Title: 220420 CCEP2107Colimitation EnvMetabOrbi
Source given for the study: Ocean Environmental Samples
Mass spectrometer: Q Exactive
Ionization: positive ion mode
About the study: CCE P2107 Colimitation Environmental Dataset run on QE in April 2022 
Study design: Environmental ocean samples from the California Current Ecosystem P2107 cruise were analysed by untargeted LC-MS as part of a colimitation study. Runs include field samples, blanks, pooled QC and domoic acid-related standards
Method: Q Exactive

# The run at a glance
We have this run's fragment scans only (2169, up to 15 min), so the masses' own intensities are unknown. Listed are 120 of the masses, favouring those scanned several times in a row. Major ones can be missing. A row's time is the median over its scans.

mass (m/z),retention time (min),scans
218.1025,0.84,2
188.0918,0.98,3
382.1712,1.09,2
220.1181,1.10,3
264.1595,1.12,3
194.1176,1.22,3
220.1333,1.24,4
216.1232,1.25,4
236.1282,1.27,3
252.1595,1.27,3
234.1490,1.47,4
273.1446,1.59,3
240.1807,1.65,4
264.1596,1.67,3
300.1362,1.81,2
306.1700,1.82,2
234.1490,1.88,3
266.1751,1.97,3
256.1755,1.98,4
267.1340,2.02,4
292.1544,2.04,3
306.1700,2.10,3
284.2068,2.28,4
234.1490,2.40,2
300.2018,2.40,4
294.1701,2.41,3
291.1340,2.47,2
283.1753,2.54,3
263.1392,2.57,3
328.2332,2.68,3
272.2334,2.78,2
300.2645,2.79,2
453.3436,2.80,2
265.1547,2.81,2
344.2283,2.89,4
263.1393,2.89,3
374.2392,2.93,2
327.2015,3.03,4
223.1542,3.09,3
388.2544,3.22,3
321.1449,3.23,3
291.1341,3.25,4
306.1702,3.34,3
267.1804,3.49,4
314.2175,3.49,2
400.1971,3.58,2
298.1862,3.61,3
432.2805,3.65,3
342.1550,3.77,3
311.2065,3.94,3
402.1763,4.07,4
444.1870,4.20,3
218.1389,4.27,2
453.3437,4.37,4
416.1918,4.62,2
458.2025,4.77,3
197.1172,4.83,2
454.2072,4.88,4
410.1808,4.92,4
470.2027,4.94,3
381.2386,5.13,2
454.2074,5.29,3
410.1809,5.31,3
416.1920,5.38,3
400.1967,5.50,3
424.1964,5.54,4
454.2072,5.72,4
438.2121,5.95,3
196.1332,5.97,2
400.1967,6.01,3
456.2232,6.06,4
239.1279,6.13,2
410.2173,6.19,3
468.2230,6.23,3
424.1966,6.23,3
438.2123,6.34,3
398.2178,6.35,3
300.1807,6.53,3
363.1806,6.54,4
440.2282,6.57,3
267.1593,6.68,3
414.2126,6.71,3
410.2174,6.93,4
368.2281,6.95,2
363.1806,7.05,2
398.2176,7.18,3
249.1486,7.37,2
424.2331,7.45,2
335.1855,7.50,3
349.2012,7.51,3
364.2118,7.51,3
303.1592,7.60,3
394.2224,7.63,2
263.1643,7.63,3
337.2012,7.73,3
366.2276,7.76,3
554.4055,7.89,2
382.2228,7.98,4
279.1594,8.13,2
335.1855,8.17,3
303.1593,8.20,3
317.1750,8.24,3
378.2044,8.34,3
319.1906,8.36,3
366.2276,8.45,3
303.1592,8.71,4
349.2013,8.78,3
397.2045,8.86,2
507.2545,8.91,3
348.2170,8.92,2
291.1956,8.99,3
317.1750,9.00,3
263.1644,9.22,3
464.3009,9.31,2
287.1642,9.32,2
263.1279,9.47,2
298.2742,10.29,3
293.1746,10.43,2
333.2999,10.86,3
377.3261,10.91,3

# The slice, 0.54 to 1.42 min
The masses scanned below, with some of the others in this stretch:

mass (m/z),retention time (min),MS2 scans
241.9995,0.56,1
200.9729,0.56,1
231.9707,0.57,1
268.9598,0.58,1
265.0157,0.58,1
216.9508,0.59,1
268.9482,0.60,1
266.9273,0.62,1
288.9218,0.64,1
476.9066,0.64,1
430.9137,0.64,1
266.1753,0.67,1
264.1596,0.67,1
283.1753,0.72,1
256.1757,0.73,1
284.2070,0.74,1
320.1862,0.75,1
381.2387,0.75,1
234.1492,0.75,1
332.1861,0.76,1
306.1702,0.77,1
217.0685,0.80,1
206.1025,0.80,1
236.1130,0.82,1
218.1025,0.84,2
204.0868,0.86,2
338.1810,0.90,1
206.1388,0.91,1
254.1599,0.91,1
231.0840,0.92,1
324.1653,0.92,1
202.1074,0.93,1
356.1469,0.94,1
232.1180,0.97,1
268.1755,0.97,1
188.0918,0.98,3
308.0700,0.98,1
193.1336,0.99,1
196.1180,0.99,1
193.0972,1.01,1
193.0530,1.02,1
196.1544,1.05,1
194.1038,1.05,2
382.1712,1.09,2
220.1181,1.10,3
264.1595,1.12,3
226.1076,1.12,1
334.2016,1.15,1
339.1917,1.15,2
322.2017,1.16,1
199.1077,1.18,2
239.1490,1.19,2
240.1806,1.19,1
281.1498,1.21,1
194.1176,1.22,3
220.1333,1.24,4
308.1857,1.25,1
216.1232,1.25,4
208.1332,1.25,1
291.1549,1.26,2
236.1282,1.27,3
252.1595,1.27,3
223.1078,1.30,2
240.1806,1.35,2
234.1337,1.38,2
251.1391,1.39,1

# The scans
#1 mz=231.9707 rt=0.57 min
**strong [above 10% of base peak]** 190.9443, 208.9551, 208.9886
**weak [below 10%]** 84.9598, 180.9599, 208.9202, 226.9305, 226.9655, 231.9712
Likely inorganic or metal-containing ion.

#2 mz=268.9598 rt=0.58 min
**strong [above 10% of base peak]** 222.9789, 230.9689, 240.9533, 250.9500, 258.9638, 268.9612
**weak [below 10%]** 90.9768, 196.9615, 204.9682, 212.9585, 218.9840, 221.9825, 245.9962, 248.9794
Likely inorganic or metal-containing ion.

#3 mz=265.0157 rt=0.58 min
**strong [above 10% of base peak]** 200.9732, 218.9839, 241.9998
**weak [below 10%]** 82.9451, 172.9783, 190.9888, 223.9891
Likely metal adduct ion.

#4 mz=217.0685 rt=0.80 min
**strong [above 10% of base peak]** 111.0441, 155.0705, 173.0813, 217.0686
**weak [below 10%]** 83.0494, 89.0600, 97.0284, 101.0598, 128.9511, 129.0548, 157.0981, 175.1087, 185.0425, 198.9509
Ion C7H14NaO6+, likely [M+Na]+ of C7H14O6; structure open.

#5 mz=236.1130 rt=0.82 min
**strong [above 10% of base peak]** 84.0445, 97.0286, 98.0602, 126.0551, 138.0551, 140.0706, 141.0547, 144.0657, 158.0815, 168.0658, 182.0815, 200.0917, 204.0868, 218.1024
Likely Methyl 2-acetamido-2-deoxy-glucopyranoside, COC1OC(CO)C(O)C(O)C1NC(C)=O or a close isomer (C9H17NO6, [M+H]+).
Assigned peaks:
  m/z 84.0445 C4H6NO+
  m/z 97.0286 C5H5O2+
  m/z 98.0602 C5H8NO+
  m/z 126.0551 C6H8NO2+
  m/z 138.0551 C7H8NO2+
  m/z 140.0706 C7H10NO2+
  m/z 141.0547 C7H9O3+
  m/z 144.0657 C6H10NO3+ (loss of C3H8O3)
  m/z 158.0815 C7H12NO3+ (loss of C2H6O3)
  m/z 168.0658 C8H10NO3+
  m/z 182.0815 C9H12NO3+ (loss of 3 H2O)
  m/z 200.0917 C9H14NO4+ (loss of 2 H2O)
  m/z 204.0868 C8H14NO5+ (loss of CH4O)
  m/z 218.1024 C9H16NO5+ (loss of H2O)

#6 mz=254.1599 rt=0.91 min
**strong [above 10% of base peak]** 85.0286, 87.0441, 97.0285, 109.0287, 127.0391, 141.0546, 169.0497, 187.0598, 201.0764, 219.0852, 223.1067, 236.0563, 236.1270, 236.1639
Tentative composition C10H24NO6+. The call may need more than this one scan.
Ranked candidates for C10H20O6 [M+NH4]+:
  O=CCOCCOCCOCCOCCO: 0.13
  OCCOCCOCCOCC1OCCO1 (in silico): 0.05
  something else: 0.82
Assigned peaks:
  m/z 85.0286 C4H5O2+
  m/z 87.0441 C4H7O2+
  m/z 97.0285 C5H5O2+
  m/z 109.0287 C6H5O2+
  m/z 127.0391 C6H7O3+
  m/z 141.0546 C7H9O3+

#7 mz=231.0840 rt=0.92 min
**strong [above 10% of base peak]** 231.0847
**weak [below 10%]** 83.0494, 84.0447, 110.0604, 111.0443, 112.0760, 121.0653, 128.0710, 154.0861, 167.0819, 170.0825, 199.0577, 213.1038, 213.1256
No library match. No formula scored well. Neutral losses: CH4O to 199.0577. Fragments with one fitting formula: 167.0819 C8H11N2O2+, 154.0861 C8H12NO2+, 128.0710 C6H10NO2+, 121.0653 C8H9O+, 112.0760 C6H10NO+, 110.0604 C6H8NO+, 84.0447 C4H6NO+. Commonly read as 84.0447 (glutamate or glutamine fragment), though other structures fit.

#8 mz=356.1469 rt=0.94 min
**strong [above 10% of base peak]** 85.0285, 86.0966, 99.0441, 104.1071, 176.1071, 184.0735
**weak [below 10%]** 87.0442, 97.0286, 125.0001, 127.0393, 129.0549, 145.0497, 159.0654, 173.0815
A weak lead: LPC 5:1;O, C13H26NO8P, [M+H]+.
Assigned peaks:
  m/z 85.0285 C4H5O2+
  m/z 86.0966 C5H12N+
  m/z 87.0442 C4H7O2+
  m/z 97.0286 C5H5O2+
  m/z 99.0441 C5H7O2+
  m/z 104.1071 C5H14NO+
  m/z 125.0001 C2H6O4P+
  m/z 127.0393 C6H7O3+
  m/z 129.0549 C6H9O3+
  m/z 145.0497 C6H9O4+
  m/z 159.0654 C7H11O4+
  m/z 173.0815 C8H13O4+
  m/z 176.1071 C11H14NO+
  m/z 184.0735 C5H15NO4P+

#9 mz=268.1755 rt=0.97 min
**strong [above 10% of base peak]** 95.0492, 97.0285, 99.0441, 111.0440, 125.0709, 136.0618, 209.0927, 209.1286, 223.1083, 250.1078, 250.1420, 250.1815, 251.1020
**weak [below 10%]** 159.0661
Tentative composition C11H26NO6+. The call may need more than this one scan.

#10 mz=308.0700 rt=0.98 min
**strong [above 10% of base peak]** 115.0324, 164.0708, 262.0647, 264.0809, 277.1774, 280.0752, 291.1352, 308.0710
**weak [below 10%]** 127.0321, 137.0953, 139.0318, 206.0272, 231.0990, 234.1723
Ion C13H14N3O4S+, likely [M+H]+ of C13H13N3O4S; structure open.
Assigned peaks:
  m/z 115.0324 C4H7N2S+
  m/z 127.0321 C5H7N2S+
  m/z 139.0318 C6H7N2S+
  m/z 164.0708 C9H10NO2+
  m/z 206.0272 C10H8NO2S+
  m/z 262.0647 C12H12N3O2S+ (loss of CH2O2)
  m/z 264.0809 C12H14N3O2S+ (loss of CO2)
  m/z 280.0752 C12H14N3O3S+ (loss of CO)
  m/z 308.0710 precursor

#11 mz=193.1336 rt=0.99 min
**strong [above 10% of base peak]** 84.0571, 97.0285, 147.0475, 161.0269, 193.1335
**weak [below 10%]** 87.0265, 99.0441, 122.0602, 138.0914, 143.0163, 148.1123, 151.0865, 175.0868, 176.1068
Tentative composition C11H17N2O+.

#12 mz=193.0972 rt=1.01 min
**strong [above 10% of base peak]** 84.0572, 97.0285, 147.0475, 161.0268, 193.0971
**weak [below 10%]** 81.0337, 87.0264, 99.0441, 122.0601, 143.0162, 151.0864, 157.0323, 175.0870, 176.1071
Tentative composition C10H13N2O2+.

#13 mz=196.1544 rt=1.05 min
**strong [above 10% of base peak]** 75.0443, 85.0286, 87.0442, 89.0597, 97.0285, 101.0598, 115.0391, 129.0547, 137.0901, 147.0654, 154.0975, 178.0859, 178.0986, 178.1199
Ion C8H22NO4+, likely [M+NH4]+ of C8H18O4; structure open.

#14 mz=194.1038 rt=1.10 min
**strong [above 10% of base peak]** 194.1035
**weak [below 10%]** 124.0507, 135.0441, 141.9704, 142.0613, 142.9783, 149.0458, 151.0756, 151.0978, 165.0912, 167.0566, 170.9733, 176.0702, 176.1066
Ion C8H12N5O+, likely [M+H]+ of C8H11N5O; structure open.

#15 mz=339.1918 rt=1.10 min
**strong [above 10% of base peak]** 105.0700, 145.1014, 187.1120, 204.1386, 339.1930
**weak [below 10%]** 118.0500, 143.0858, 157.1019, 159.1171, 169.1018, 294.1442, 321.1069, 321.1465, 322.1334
Level 4: C17H26N2O5 | [M+H]+.
Assigned peaks:
  m/z 105.0700 C8H9+
  m/z 118.0500 C4H8NO3+
  m/z 143.0858 C11H11+
  m/z 157.1019 C12H13+
  m/z 159.1171 C12H15+
  m/z 169.1018 C13H13+
  m/z 187.1120 C13H15O+
  m/z 204.1386 C13H18NO+
  m/z 339.1930 precursor

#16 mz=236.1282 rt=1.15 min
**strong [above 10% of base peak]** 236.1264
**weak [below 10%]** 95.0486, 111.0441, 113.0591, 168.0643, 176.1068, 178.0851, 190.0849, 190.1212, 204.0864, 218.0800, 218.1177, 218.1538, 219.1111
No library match. No formula scored well. Neutral losses: H2O to 218.1177, C2H4O2 to 176.1068. Fragments with one fitting formula: 111.0441 C6H7O2+.

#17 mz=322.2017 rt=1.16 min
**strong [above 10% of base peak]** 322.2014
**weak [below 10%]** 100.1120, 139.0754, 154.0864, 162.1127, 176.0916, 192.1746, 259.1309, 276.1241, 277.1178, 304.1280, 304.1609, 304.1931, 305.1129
Tentative composition C18H28NO4+.
Assigned peaks:
  m/z 100.1120 C6H14N+
  m/z 139.0754 C8H11O2+
  m/z 154.0864 C8H12NO2+
  m/z 162.1127 C7H16NO3+
  m/z 176.0916 C7H14NO4+
  m/z 192.1746 C13H22N+
  m/z 322.2014 precursor

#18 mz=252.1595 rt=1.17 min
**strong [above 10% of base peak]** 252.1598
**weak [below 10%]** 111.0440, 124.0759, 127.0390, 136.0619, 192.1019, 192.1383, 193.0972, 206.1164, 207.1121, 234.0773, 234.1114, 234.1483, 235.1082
Tentative composition C14H22NO3+.
Assigned peaks:
  m/z 111.0440 C6H7O2+
  m/z 124.0759 C7H10NO+
  m/z 127.0390 C6H7O3+
  m/z 192.1019 C11H14NO2+ (loss of C3H8O)
  m/z 192.1383 C12H18NO+ (loss of C2H4O2)
  m/z 234.1483 C14H20NO2+ (loss of H2O)
  m/z 252.1598 precursor

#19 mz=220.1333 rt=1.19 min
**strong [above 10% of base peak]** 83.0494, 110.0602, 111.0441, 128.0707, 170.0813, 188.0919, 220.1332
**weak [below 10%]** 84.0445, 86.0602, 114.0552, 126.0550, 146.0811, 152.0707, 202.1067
Ion C13H18NO2+, likely [M+H]+ of C13H17NO2; structure open.
Assigned peaks:
  m/z 83.0494 C5H7O+
  m/z 84.0445 C4H6NO+
  m/z 86.0602 C4H8NO+
  m/z 110.0602 C6H8NO+
  m/z 111.0441 C6H7O2+
  m/z 114.0552 C5H8NO2+
  m/z 126.0550 C6H8NO2+ (loss of C7H10)
  m/z 128.0707 C6H10NO2+ (loss of C7H8)
  m/z 152.0707 C8H10NO2+ (loss of C5H8)
  m/z 220.1332 precursor

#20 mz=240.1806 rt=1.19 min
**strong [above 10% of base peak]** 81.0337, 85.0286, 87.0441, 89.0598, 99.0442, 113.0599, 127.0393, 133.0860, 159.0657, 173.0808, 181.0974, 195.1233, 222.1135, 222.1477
Ion C10H26NO5+, likely [M+NH4]+ of C10H22O5; structure open.
Assigned peaks:
  m/z 81.0337 C5H5O+
  m/z 85.0286 C4H5O2+
  m/z 87.0441 C4H7O2+
  m/z 89.0598 C4H9O2+
  m/z 99.0442 C5H7O2+
  m/z 113.0599 C6H9O2+
  m/z 195.1233 C8H19O5+ (loss of C2H7N)

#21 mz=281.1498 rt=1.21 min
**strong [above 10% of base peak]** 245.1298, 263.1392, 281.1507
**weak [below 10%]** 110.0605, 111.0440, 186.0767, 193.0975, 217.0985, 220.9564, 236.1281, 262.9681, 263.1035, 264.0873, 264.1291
Ion C14H21N2O4+, likely [M+H]+ of C14H20N2O4; structure open.

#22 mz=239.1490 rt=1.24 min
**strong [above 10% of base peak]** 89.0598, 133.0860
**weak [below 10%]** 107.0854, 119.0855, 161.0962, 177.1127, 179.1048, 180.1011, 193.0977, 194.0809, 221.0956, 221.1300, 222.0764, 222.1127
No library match. Formula candidates: C10H23O6+ 0.80. Top candidate: [M+H]+ of C10H22O6. Fragments with one fitting formula: 89.0598 C4H9O2+. Commonly read as 89.0598 (polyethylene glycol unit), though other structures fit.

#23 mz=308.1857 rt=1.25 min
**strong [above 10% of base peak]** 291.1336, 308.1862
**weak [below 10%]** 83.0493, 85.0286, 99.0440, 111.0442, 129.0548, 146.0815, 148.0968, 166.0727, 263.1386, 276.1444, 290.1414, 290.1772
Tentative composition C17H26NO4+.

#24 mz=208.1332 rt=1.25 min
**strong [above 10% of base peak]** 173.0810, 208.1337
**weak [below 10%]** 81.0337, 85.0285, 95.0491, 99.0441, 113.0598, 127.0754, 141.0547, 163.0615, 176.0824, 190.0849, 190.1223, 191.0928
Composition C12H18NO2+; not identified further.
Assigned peaks:
  m/z 81.0337 C5H5O+
  m/z 85.0285 C4H5O2+
  m/z 95.0491 C6H7O+
  m/z 99.0441 C5H7O2+
  m/z 113.0598 C6H9O2+ (loss of C6H9N)
  m/z 127.0754 C7H11O2+ (loss of C5H7N)
  m/z 176.0824 C11H12O2+•
  m/z 190.1223 C12H16NO+ (loss of H2O)
  m/z 208.1337 precursor

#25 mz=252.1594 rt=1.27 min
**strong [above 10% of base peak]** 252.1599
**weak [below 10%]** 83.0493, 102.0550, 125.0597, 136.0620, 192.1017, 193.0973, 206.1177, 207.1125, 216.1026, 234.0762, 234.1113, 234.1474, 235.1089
Tentative composition C14H22NO3+.

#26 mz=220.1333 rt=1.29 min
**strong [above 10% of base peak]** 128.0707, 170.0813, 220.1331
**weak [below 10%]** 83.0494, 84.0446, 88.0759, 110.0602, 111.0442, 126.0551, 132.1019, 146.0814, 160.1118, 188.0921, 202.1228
Ion C13H18NO2+, likely [M+H]+ of C13H17NO2; structure open.
Assigned peaks:
  m/z 83.0494 C5H7O+
  m/z 84.0446 C4H6NO+
  m/z 88.0759 C4H10NO+
  m/z 110.0602 C6H8NO+
  m/z 111.0442 C6H7O2+
  m/z 126.0551 C6H8NO2+ (loss of C7H10)
  m/z 128.0707 C6H10NO2+ (loss of C7H8)
  m/z 132.1019 C6H14NO2+ (loss of C7H4)
  m/z 160.1118 C11H14N+ (loss of C2H4O2)
  m/z 202.1228 C13H16NO+ (loss of H2O)
  m/z 220.1331 precursor

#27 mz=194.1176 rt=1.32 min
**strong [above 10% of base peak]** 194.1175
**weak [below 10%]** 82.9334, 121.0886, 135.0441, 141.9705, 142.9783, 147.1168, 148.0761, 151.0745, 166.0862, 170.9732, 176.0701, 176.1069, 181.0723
Composition C11H16NO2+; not identified further.

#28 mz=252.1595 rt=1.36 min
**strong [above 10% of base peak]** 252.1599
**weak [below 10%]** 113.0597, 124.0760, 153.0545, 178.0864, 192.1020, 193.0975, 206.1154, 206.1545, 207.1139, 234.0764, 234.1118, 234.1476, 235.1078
Composition C14H22NO3+; not identified further. A better scan would help confirm this.

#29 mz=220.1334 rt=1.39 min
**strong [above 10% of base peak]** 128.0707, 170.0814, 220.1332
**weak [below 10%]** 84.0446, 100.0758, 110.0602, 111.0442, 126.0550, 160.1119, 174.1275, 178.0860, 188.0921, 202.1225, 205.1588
Ion C13H18NO2+, likely [M+H]+ of C13H17NO2; structure open.
Assigned peaks:
  m/z 84.0446 C4H6NO+
  m/z 100.0758 C5H10NO+
  m/z 110.0602 C6H8NO+
  m/z 111.0442 C6H7O2+
  m/z 126.0550 C6H8NO2+ (loss of C7H10)
  m/z 128.0707 C6H10NO2+ (loss of C7H8)
  m/z 160.1119 C11H14N+ (loss of C2H4O2)
  m/z 174.1275 C12H16N+ (loss of CH2O2)
  m/z 178.0860 C10H12NO2+ (loss of C3H6)
  m/z 202.1225 C13H16NO+ (loss of H2O)
  m/z 220.1332 precursor

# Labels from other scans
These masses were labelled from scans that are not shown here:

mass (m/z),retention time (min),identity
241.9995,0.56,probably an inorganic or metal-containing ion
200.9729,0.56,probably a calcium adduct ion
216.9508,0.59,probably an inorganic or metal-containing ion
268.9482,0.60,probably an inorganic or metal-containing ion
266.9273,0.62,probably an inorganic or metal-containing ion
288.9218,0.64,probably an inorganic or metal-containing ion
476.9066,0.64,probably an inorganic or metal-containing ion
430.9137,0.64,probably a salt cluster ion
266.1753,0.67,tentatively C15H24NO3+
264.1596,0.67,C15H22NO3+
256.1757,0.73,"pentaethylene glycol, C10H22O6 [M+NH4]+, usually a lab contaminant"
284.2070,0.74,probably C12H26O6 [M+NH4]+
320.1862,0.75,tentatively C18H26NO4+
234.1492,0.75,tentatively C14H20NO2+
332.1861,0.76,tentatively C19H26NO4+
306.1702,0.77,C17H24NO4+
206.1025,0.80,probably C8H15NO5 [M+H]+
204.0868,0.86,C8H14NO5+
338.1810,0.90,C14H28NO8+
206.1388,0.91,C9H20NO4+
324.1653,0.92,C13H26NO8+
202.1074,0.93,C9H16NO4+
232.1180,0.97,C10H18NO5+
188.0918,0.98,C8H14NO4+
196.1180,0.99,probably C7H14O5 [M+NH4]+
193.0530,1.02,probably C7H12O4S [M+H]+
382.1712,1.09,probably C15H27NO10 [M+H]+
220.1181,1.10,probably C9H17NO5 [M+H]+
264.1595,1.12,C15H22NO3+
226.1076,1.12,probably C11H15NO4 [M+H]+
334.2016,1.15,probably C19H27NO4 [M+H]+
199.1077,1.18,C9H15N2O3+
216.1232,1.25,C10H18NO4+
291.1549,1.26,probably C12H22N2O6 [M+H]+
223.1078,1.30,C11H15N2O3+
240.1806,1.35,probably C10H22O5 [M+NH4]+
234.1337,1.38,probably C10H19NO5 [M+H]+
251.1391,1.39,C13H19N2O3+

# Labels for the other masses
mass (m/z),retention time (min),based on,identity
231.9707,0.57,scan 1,probably an inorganic or metal-containing ion
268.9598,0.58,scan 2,probably an inorganic or metal-containing ion
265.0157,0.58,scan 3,probably a metal adduct ion
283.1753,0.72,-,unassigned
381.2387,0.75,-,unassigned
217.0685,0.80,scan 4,probably C7H14O6 [M+Na]+
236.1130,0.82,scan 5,"likely Methyl 2-acetamido-2-deoxy-glucopyranoside or an isomer, C9H17NO6 [M+H]+"
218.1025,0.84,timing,probably [M+H-H2O]+ of the molecule that gives 236.1130 (likely Methyl 2-acetamido-2-deoxy-glucopyranoside or an isomer)
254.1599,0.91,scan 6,tentatively C10H24NO6+
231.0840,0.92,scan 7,unassigned
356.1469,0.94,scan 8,"tentatively LPC 5:1;O, C13H26NO8P [M+H]+"
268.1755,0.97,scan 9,tentatively C11H26NO6+
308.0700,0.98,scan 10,probably C13H13N3O4S [M+H]+
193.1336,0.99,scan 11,tentatively C11H17N2O+
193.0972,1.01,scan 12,tentatively C10H13N2O2+
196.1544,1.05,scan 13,probably C8H18O4 [M+NH4]+
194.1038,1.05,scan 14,probably C8H11N5O [M+H]+
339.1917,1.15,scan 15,probably C17H26N2O5 [M+H]+
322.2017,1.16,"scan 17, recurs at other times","tentatively C18H28NO4+ (perhaps background, or a peak's tail)"
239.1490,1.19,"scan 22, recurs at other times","unassigned (perhaps background, or a peak's tail)"
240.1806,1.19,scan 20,probably C10H22O5 [M+NH4]+
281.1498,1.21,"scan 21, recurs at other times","probably C14H20N2O4 [M+H]+ (perhaps background, or a peak's tail)"
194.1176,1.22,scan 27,probably C11H16NO2+
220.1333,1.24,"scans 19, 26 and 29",probably C13H17NO2 [M+H]+
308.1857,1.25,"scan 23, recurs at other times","tentatively C17H26NO4+ (perhaps background, or a peak's tail)"
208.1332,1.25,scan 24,C12H18NO2+
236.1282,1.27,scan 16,unassigned
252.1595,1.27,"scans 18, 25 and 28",tentatively C14H22NO3+

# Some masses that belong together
- At 0.82 min, 2 masses probably come from one molecule, likely Methyl 2-acetamido-2-deoxy-glucopyranoside or an isomer (C9H17NO6): 236.1130 [M+H]+ and 218.1025 [M+H-H2O]+.